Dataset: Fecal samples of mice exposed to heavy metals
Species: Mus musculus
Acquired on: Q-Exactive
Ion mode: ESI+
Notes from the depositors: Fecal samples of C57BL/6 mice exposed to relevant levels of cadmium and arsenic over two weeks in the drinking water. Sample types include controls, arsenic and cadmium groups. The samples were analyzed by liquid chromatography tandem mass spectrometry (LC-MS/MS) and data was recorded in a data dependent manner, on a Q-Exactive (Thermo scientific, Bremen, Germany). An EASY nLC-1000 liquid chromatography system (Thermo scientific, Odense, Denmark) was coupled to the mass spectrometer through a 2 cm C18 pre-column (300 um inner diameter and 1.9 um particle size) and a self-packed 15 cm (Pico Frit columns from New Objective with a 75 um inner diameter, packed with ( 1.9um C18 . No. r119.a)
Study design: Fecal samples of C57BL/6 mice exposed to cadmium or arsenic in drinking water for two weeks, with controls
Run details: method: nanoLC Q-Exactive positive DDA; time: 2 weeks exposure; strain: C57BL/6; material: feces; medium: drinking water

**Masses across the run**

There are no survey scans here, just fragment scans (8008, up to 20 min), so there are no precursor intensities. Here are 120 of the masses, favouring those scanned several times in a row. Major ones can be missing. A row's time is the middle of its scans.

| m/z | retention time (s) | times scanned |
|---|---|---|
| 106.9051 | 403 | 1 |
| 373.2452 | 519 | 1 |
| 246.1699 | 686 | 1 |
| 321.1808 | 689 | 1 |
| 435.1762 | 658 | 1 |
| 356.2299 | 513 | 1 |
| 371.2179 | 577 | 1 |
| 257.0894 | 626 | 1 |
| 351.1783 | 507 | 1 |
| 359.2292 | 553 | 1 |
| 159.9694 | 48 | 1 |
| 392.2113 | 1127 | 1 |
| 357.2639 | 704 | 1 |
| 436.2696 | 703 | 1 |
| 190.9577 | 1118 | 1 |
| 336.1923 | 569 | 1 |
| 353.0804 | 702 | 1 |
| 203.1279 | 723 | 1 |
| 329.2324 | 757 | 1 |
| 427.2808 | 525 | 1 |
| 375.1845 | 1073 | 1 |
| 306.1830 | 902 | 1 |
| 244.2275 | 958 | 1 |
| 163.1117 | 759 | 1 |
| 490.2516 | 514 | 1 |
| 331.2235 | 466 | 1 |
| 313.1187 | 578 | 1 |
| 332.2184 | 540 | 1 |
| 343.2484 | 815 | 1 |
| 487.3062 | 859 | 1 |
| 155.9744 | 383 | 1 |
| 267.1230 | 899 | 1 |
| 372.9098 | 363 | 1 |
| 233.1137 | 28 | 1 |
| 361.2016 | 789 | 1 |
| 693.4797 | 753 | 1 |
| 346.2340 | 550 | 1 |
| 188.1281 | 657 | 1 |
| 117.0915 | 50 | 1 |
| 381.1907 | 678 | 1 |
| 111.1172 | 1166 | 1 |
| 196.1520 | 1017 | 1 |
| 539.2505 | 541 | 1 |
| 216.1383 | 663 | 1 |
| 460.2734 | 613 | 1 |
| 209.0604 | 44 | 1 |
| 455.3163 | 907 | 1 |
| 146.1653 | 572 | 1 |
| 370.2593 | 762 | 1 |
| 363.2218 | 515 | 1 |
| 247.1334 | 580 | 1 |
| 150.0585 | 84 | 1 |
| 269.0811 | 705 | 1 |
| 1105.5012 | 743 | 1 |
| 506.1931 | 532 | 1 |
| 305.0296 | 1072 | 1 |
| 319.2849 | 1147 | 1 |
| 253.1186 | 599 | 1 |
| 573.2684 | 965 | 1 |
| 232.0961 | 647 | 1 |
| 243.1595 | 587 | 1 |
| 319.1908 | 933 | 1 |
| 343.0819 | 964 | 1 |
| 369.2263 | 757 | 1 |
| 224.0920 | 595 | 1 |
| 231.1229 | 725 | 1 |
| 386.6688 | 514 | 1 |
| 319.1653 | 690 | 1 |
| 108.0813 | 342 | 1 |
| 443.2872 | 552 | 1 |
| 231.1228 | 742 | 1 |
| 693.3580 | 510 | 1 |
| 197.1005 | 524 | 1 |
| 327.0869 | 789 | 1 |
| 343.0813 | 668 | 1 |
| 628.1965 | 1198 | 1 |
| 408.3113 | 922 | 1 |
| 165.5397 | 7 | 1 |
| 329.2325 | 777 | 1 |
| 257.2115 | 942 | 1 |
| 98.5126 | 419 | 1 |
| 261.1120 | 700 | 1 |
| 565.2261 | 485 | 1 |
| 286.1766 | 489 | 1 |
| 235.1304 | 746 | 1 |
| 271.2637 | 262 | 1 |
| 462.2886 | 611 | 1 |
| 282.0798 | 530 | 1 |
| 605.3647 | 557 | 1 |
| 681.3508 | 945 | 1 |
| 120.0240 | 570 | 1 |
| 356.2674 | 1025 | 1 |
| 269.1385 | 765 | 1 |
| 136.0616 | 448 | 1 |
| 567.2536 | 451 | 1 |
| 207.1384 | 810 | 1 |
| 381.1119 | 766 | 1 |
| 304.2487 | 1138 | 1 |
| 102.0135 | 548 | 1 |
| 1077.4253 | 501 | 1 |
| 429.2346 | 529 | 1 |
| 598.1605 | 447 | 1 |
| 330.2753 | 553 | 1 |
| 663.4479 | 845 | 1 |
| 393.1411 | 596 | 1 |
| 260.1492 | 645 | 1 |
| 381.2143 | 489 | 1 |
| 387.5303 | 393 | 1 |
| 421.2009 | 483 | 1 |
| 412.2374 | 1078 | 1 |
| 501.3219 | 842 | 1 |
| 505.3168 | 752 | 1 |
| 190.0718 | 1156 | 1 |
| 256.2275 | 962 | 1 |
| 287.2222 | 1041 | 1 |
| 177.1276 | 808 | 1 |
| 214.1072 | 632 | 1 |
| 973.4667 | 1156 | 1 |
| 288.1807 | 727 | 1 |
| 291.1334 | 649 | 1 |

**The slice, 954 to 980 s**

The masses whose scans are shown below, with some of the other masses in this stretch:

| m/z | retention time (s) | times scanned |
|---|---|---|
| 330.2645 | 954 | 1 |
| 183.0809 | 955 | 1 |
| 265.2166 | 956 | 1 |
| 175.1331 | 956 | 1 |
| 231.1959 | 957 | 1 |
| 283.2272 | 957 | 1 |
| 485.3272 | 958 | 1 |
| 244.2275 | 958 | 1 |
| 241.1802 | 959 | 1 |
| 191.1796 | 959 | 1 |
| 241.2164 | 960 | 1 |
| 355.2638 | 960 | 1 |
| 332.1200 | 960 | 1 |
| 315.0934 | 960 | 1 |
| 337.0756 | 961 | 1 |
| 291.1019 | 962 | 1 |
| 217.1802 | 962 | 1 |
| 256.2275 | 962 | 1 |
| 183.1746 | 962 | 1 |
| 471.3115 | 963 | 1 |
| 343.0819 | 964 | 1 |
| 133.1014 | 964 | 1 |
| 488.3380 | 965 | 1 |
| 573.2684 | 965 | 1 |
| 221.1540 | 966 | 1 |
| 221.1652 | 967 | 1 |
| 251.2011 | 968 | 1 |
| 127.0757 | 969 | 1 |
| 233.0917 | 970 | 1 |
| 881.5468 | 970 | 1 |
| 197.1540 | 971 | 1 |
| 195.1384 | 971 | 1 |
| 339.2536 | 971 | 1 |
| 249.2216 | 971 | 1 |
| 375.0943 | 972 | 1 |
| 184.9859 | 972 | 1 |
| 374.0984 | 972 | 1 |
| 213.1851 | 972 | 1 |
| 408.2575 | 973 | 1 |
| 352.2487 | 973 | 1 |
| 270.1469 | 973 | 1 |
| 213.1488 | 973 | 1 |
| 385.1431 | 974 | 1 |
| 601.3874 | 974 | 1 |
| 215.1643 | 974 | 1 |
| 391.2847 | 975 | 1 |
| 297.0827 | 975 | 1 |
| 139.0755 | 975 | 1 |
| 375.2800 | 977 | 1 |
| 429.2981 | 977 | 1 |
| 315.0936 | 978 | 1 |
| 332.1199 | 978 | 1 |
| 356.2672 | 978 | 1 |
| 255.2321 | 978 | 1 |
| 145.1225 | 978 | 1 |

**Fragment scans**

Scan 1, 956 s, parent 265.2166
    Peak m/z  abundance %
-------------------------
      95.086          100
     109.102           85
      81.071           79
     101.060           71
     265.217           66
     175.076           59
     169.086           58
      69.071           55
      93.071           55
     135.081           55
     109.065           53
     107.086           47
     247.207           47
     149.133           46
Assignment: Fragment formulas: 109.102 C8H13+, 101.060 C5H9O2+, 95.086 C7H11+, 93.071 C7H9+, 81.071 C6H9+, 69.071 C5H9+. Ion formula C17H29O2+; adduct and structure open. Confidence 1.00.

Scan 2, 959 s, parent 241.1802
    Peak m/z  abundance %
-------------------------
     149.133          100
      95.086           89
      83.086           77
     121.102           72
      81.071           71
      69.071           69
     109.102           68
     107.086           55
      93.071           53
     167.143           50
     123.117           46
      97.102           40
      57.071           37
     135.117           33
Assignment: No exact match. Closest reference: FA 18:2;O ([M+H]+ 297.2424), shifted by -56.0626 (-C4H8). That gives C14H24O3 ([M+H]+). Likely change: C4H8 fewer (shorter chain). The formula is firmer than the structure.

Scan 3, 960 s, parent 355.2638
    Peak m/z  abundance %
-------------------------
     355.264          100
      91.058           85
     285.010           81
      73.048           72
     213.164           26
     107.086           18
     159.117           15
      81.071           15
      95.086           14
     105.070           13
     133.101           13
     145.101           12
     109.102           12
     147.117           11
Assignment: C24H35O2+; most likely C24H38O4 as [M+H-2H2O]+. No structure assigned.

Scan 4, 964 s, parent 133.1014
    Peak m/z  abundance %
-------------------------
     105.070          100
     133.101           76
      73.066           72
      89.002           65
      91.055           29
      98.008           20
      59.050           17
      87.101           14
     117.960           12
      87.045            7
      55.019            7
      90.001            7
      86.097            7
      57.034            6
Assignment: Mass differences fit C2H4 to 105.070, C3H6 to 91.055. Ion formula C10H13+; adduct and structure open. May be an in-source fragment.

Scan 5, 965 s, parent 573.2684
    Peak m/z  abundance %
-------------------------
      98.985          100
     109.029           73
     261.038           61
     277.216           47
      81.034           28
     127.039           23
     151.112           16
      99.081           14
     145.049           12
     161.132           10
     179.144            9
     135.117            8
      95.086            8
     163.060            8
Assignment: Fragments with one fitting formula: 135.117 C10H15+, 127.039 C6H7O3+, 109.029 C6H5O2+, 99.081 C6H11O+, 81.034 C5H5O+.

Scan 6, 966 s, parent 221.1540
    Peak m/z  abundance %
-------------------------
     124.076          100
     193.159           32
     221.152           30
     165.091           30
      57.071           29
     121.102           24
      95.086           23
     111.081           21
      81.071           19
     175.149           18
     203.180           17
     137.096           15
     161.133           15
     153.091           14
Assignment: Mass differences fit CO to 193.159, CH2O2 to 175.149, C4H8 to 165.091, C2H4O2 to 161.133. Fragments: 193.159 C13H21O+, 165.091 C10H13O2+, 121.102 C9H13+, 57.071 C4H9+. C14H21O2+; most likely C14H20O2 as [M+H]+. No structure assigned. Confidence 0.75.
Ranked candidates for C14H20O2 [M+H]+:
2,6-Di-tert-butyl-1,4-benzoquinone, CC(C)(C)C1=CC(=O)C=C(C(C)(C)C)C1=O, p=0.28
3,5-Di-tert-butyl-o-benzoquinone, CC(C)(C)C1=CC(=O)C(=O)C(C(C)(C)C)=C1, p=0.07
CC(C)(C)C1=CC(=O)C(C(C)(C)C)=CC1=O, p=0.05
other, p=0.60

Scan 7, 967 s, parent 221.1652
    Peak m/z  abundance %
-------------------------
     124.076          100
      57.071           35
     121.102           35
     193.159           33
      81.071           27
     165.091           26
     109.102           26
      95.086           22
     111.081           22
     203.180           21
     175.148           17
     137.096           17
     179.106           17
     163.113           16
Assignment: Fragments with one fitting formula: 121.102 C9H13+, 109.102 C8H13+, 95.086 C7H11+, 81.071 C6H9+, 57.071 C4H9+. Candidate ion formulas, none certain: C13H21N2O+ 0.70. If right, neutral C13H20N2O, [M+H]+.

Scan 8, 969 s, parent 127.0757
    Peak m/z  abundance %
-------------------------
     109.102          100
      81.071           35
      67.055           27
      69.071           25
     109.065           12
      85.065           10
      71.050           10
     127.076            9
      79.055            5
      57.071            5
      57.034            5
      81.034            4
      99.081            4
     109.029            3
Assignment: Mass differences fit H2O to 109.065, C2H2O to 85.065, CH2O2 to 81.071, C2H4O2 to 67.055. Peaks explained: 81.071 C6H9+, 69.071 C5H9+, 67.055 C5H7+. C7H11O2+; most likely C7H10O2 as [M+H]+. No structure assigned. Confidence 0.88.

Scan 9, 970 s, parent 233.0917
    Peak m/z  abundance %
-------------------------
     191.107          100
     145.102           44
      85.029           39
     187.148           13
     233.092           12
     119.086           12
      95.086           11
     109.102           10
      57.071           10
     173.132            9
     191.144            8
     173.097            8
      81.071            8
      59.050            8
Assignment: Fragments with one fitting formula: 119.086 C9H11+, 109.102 C8H13+, 95.086 C7H11+, 85.029 C4H5O2+, 57.071 C4H9+.

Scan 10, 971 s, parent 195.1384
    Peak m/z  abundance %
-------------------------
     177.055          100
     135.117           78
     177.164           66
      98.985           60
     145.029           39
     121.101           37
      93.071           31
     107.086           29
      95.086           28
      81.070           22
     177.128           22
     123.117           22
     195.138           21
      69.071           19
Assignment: Mass differences fit H2O to 177.128, C2H4O2 to 135.117. Fragments: 135.117 C10H15+, 121.101 C9H13+. Ion formula C12H19O2+; adduct and structure open. Confidence 1.00.

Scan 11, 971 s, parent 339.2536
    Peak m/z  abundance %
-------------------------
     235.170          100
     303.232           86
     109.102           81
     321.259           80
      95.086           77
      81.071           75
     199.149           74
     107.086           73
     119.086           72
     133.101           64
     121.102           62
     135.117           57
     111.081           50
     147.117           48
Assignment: Fragments: 303.232 C20H31O2+, 235.170 C15H23O2+, 109.102 C8H13+, 107.086 C8H11+, 95.086 C7H11+, 81.071 C6H9+. C20H35O4+; most likely C20H34O4 as [M+H]+. No structure assigned. Confidence 0.86.

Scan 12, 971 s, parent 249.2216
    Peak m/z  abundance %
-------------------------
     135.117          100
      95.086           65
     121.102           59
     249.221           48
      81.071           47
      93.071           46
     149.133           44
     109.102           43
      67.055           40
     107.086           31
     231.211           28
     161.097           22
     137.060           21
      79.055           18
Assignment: Ion formula C17H29O+; adduct and structure open. Confidence 1.00.

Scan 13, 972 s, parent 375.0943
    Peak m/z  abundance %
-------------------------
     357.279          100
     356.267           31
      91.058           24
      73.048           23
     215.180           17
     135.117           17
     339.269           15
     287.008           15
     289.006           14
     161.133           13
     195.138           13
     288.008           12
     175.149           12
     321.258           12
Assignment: Fragments with one fitting formula: 161.133 C12H17+, 135.117 C10H15+.

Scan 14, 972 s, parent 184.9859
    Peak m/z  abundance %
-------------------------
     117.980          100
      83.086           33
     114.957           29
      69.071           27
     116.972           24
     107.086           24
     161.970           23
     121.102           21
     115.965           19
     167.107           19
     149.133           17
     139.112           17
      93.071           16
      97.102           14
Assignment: No annotation.

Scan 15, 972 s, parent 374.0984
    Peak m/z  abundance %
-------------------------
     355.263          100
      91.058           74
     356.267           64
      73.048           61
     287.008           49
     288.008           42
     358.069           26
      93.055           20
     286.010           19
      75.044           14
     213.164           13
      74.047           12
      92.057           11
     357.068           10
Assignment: Fragments with one fitting formula: 93.055 C3H9O3+, 75.044 C3H7O2+.

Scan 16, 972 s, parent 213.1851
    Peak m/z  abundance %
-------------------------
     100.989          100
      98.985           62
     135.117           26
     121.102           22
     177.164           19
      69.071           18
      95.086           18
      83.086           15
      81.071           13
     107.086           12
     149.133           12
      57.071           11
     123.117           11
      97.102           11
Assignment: Mass differences fit 2 H2O to 177.164. C13H25O2+; most likely C13H24O2 as [M+H]+. No structure assigned. Some main peaks are unassigned, so the spectrum may be mixed.

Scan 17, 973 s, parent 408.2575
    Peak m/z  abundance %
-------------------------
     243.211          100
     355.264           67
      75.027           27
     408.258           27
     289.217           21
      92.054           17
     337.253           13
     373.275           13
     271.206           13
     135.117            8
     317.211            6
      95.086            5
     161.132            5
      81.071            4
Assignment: Best ion formula, uncertain: C23H38NO3S+. Confidence 0.57.
Ranked candidates for C23H37NO3S [M+H]+:
CSCCNC(=O)C1CC23CCC4C(C)(C(=O)O)CCCC4(C)C2CCC1C3 (in silico), p=0.11
other, p=0.89

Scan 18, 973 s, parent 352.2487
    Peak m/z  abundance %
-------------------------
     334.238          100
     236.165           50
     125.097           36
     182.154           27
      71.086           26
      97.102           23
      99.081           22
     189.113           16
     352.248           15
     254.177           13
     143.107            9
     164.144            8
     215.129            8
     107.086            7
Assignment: Ion formula C20H34NO4+; adduct and structure open. Confidence 0.99. Class: Fatty Acyls.

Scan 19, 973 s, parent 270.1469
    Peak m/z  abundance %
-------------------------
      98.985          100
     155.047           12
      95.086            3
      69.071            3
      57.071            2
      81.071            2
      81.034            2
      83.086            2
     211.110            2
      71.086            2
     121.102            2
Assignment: Candidate ion formulas, none certain: C10H25NO5P+ 0.10.

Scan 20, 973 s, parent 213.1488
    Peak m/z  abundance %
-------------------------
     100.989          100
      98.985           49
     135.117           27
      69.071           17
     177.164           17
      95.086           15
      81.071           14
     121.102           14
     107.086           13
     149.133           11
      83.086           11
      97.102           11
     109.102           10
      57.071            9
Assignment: Mass differences fit CH2O2 + H2O to 149.133. C12H21O3+; most likely C12H20O3 as [M+H]+. No structure assigned. Some main peaks are unassigned, so the spectrum may be mixed.

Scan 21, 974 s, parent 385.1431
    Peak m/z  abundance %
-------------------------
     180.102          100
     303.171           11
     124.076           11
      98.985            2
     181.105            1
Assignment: Fragments with one fitting formula: 124.076 C7H10NO+. Candidate ion formulas, none certain: C17H25N2O6S+ 0.25.

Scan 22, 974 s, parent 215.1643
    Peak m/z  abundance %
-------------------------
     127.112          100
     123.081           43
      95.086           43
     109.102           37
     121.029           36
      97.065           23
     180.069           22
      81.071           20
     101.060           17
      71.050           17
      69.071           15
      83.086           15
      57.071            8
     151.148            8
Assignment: Ion formula C12H23O3+; adduct and structure open. Confidence 0.99.

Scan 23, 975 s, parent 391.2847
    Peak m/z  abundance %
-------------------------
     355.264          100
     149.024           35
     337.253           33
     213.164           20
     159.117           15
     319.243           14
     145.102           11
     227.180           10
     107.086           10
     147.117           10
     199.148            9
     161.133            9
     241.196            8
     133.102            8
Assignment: Mass differences fit 2 H2O to 355.264, 3 H2O to 337.253. Fragment formulas: 355.264 C24H35O2+, 149.024 C8H5O3+. [M+H]+ of C24H38O4; probably 12-Ketolithocholic acid, CC(CCC(=O)O)C1CCC2C3CCC4CC(O)CCC4(C)C3CC(=O)C12C or a near isomer. Confidence 0.73. Class: Steroids and steroid derivatives.
Ranked candidates for C24H38O4 [M+H]+:
12-Ketolithocholic acid, CC(CCC(=O)O)C1CCC2C3CCC4CC(O)CCC4(C)C3CC(=O)C12C, p=0.28
3beta-Hydroxy-11-oxo-5beta-cholan-24-oic Acid, CC(CCC(=O)O)C1CCC2C3CCC4CC(O)CCC4(C)C3C(=O)CC12C, p=0.12
3alpha,7beta-Dihydroxy-5beta-chol-22-en-24-oic Acid, CC(C=CC(=O)O)C1CCC2C3C(O)CC4CC(O)CCC4(C)C3CCC12C, p=0.06
7beta-Hydroxy-12-oxo-5beta-cholan-24-oic Acid, CC(CCC(=O)O)C1CCC2C3C(O)CC4CCCCC4(C)C3CC(=O)C12C, p=0.05
other, p=0.49

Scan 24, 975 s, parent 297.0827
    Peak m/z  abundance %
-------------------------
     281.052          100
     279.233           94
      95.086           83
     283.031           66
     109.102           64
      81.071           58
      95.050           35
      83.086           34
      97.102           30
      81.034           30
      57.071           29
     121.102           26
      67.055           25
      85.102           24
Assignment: Likely metal adduct ion. This scan alone may not settle the call. Confidence 0.78.

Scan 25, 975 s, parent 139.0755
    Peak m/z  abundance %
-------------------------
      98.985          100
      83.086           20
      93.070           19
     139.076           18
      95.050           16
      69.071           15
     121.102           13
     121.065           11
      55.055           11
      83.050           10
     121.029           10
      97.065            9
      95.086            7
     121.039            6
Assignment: Mass differences fit H2O to 121.065, CH2O2 to 93.070. C8H11O2+; most likely C8H10O2 as [M+H]+. No structure assigned.

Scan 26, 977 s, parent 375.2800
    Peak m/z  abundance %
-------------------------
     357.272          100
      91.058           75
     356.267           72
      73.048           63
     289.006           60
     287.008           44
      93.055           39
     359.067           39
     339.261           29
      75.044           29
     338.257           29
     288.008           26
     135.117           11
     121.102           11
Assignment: Fragments with one fitting formula: 135.117 C10H15+, 121.102 C9H13+, 93.055 C3H9O3+, 75.044 C3H7O2+.

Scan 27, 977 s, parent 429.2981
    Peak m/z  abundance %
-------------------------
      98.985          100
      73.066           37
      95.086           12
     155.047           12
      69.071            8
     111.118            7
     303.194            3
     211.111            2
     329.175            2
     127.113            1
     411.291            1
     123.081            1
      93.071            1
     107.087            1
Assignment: Fragments with one fitting formula: 111.118 C8H15+, 95.086 C7H11+, 73.066 C4H9O+, 69.071 C5H9+. Candidate ion formulas, none certain: C25H42NaO4+ 0.60. If right, neutral C25H42O4, [M+Na]+.

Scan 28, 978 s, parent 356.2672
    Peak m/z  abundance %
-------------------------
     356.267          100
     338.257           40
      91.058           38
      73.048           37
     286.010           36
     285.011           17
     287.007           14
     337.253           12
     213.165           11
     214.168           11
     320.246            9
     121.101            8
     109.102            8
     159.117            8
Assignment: Ion formula C24H35O2+; adduct and structure open. The selected precursor is its M+1 isotope peak.

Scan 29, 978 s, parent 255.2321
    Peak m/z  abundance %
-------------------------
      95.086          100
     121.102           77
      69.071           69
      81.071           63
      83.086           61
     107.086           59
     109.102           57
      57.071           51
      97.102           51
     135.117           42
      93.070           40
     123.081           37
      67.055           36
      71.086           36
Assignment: Ion formula C16H31O2+; adduct and structure open. Confidence 1.00.

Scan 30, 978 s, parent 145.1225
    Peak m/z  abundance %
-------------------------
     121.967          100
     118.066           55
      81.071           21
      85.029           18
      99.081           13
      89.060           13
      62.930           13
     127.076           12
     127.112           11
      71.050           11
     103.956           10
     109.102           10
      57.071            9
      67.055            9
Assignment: Mass differences fit H2O to 127.112, C2H6O to 99.081, C4H8 to 89.060. C8H17O2+; most likely C8H16O2 as [M+H]+. No structure assigned. Some main peaks are unassigned, so the spectrum may be mixed.

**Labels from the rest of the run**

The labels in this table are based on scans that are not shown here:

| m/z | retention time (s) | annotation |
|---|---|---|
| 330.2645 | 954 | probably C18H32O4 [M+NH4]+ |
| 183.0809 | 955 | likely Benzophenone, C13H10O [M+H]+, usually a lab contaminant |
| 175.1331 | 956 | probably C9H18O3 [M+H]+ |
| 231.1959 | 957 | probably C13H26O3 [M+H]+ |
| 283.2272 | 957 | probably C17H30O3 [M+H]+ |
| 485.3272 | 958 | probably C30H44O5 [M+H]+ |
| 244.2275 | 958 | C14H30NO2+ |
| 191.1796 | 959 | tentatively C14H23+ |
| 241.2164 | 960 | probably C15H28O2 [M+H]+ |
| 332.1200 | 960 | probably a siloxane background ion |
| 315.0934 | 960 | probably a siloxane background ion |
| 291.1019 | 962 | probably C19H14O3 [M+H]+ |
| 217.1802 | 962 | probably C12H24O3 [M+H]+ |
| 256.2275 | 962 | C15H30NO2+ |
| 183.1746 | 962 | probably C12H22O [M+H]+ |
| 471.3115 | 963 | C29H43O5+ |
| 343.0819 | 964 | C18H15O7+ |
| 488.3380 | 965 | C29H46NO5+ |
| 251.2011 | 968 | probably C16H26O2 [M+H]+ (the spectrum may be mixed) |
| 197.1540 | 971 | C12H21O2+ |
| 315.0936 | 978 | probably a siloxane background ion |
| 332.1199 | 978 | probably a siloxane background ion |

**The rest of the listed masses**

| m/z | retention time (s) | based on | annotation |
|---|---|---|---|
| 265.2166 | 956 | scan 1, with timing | probably [M+H-H2O]+ of the molecule that gives 283.2272 (C17H30O3) |
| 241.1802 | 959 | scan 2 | probably C14H24O3 [M+H]+ |
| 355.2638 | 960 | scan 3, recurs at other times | probably C24H38O4 [M+H-2H2O]+ (perhaps background, or a peak's tail) |
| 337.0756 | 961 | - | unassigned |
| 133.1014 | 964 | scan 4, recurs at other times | probably C10H13+ (perhaps background, or a peak's tail) |
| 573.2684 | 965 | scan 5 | unassigned |
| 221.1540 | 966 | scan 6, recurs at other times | probably C14H20O2 [M+H]+ (perhaps background, or a peak's tail) |
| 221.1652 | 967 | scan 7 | unassigned |
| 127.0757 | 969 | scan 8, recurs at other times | probably C7H10O2 [M+H]+ (perhaps background, or a peak's tail) |
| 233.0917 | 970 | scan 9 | unassigned |
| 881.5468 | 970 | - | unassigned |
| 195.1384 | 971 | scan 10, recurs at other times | C12H19O2+ (perhaps background, or a peak's tail) |
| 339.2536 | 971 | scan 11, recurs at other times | probably C20H34O4 [M+H]+ (perhaps background, or a peak's tail) |
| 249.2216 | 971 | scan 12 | C17H29O+ |
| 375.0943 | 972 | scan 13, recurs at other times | unassigned (perhaps background, or a peak's tail) |
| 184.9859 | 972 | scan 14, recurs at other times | unassigned (perhaps background, or a peak's tail) |
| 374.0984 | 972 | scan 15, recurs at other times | unassigned (perhaps background, or a peak's tail) |
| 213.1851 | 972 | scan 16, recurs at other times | probably C13H24O2 [M+H]+ (the spectrum may be mixed) (perhaps background, or a peak's tail) |
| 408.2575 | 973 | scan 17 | tentatively C23H38NO3S+ |
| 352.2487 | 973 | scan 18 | C20H34NO4+ |
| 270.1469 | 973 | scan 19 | unassigned |
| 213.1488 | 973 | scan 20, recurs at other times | probably C12H20O3 [M+H]+ (the spectrum may be mixed) (perhaps background, or a peak's tail) |
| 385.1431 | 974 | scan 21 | unassigned |
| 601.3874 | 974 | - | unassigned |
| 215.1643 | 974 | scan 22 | C12H23O3+ |
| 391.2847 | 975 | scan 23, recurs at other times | likely 12-Ketolithocholic acid or an isomer, C24H38O4 [M+H]+ (perhaps background, or a peak's tail) |
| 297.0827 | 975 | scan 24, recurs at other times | probably a metal adduct ion (perhaps background, or a peak's tail) |
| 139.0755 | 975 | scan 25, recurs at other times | probably C8H10O2 [M+H]+ (perhaps background, or a peak's tail) |
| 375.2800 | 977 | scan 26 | unassigned |
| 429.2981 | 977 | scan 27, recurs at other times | unassigned (perhaps background, or a peak's tail) |
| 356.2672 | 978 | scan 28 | perhaps an isotope peak of C24H35O2+ |
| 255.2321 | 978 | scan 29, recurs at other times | C16H31O2+ (perhaps background, or a peak's tail) |
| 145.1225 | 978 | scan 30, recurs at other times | probably C8H16O2 [M+H]+ (the spectrum may be mixed) (perhaps background, or a peak's tail) |

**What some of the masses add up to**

- At 957 s, 2 masses probably come from one molecule, C17H30O3: 283.2272 [M+H]+ and 265.2166 [M+H-H2O]+.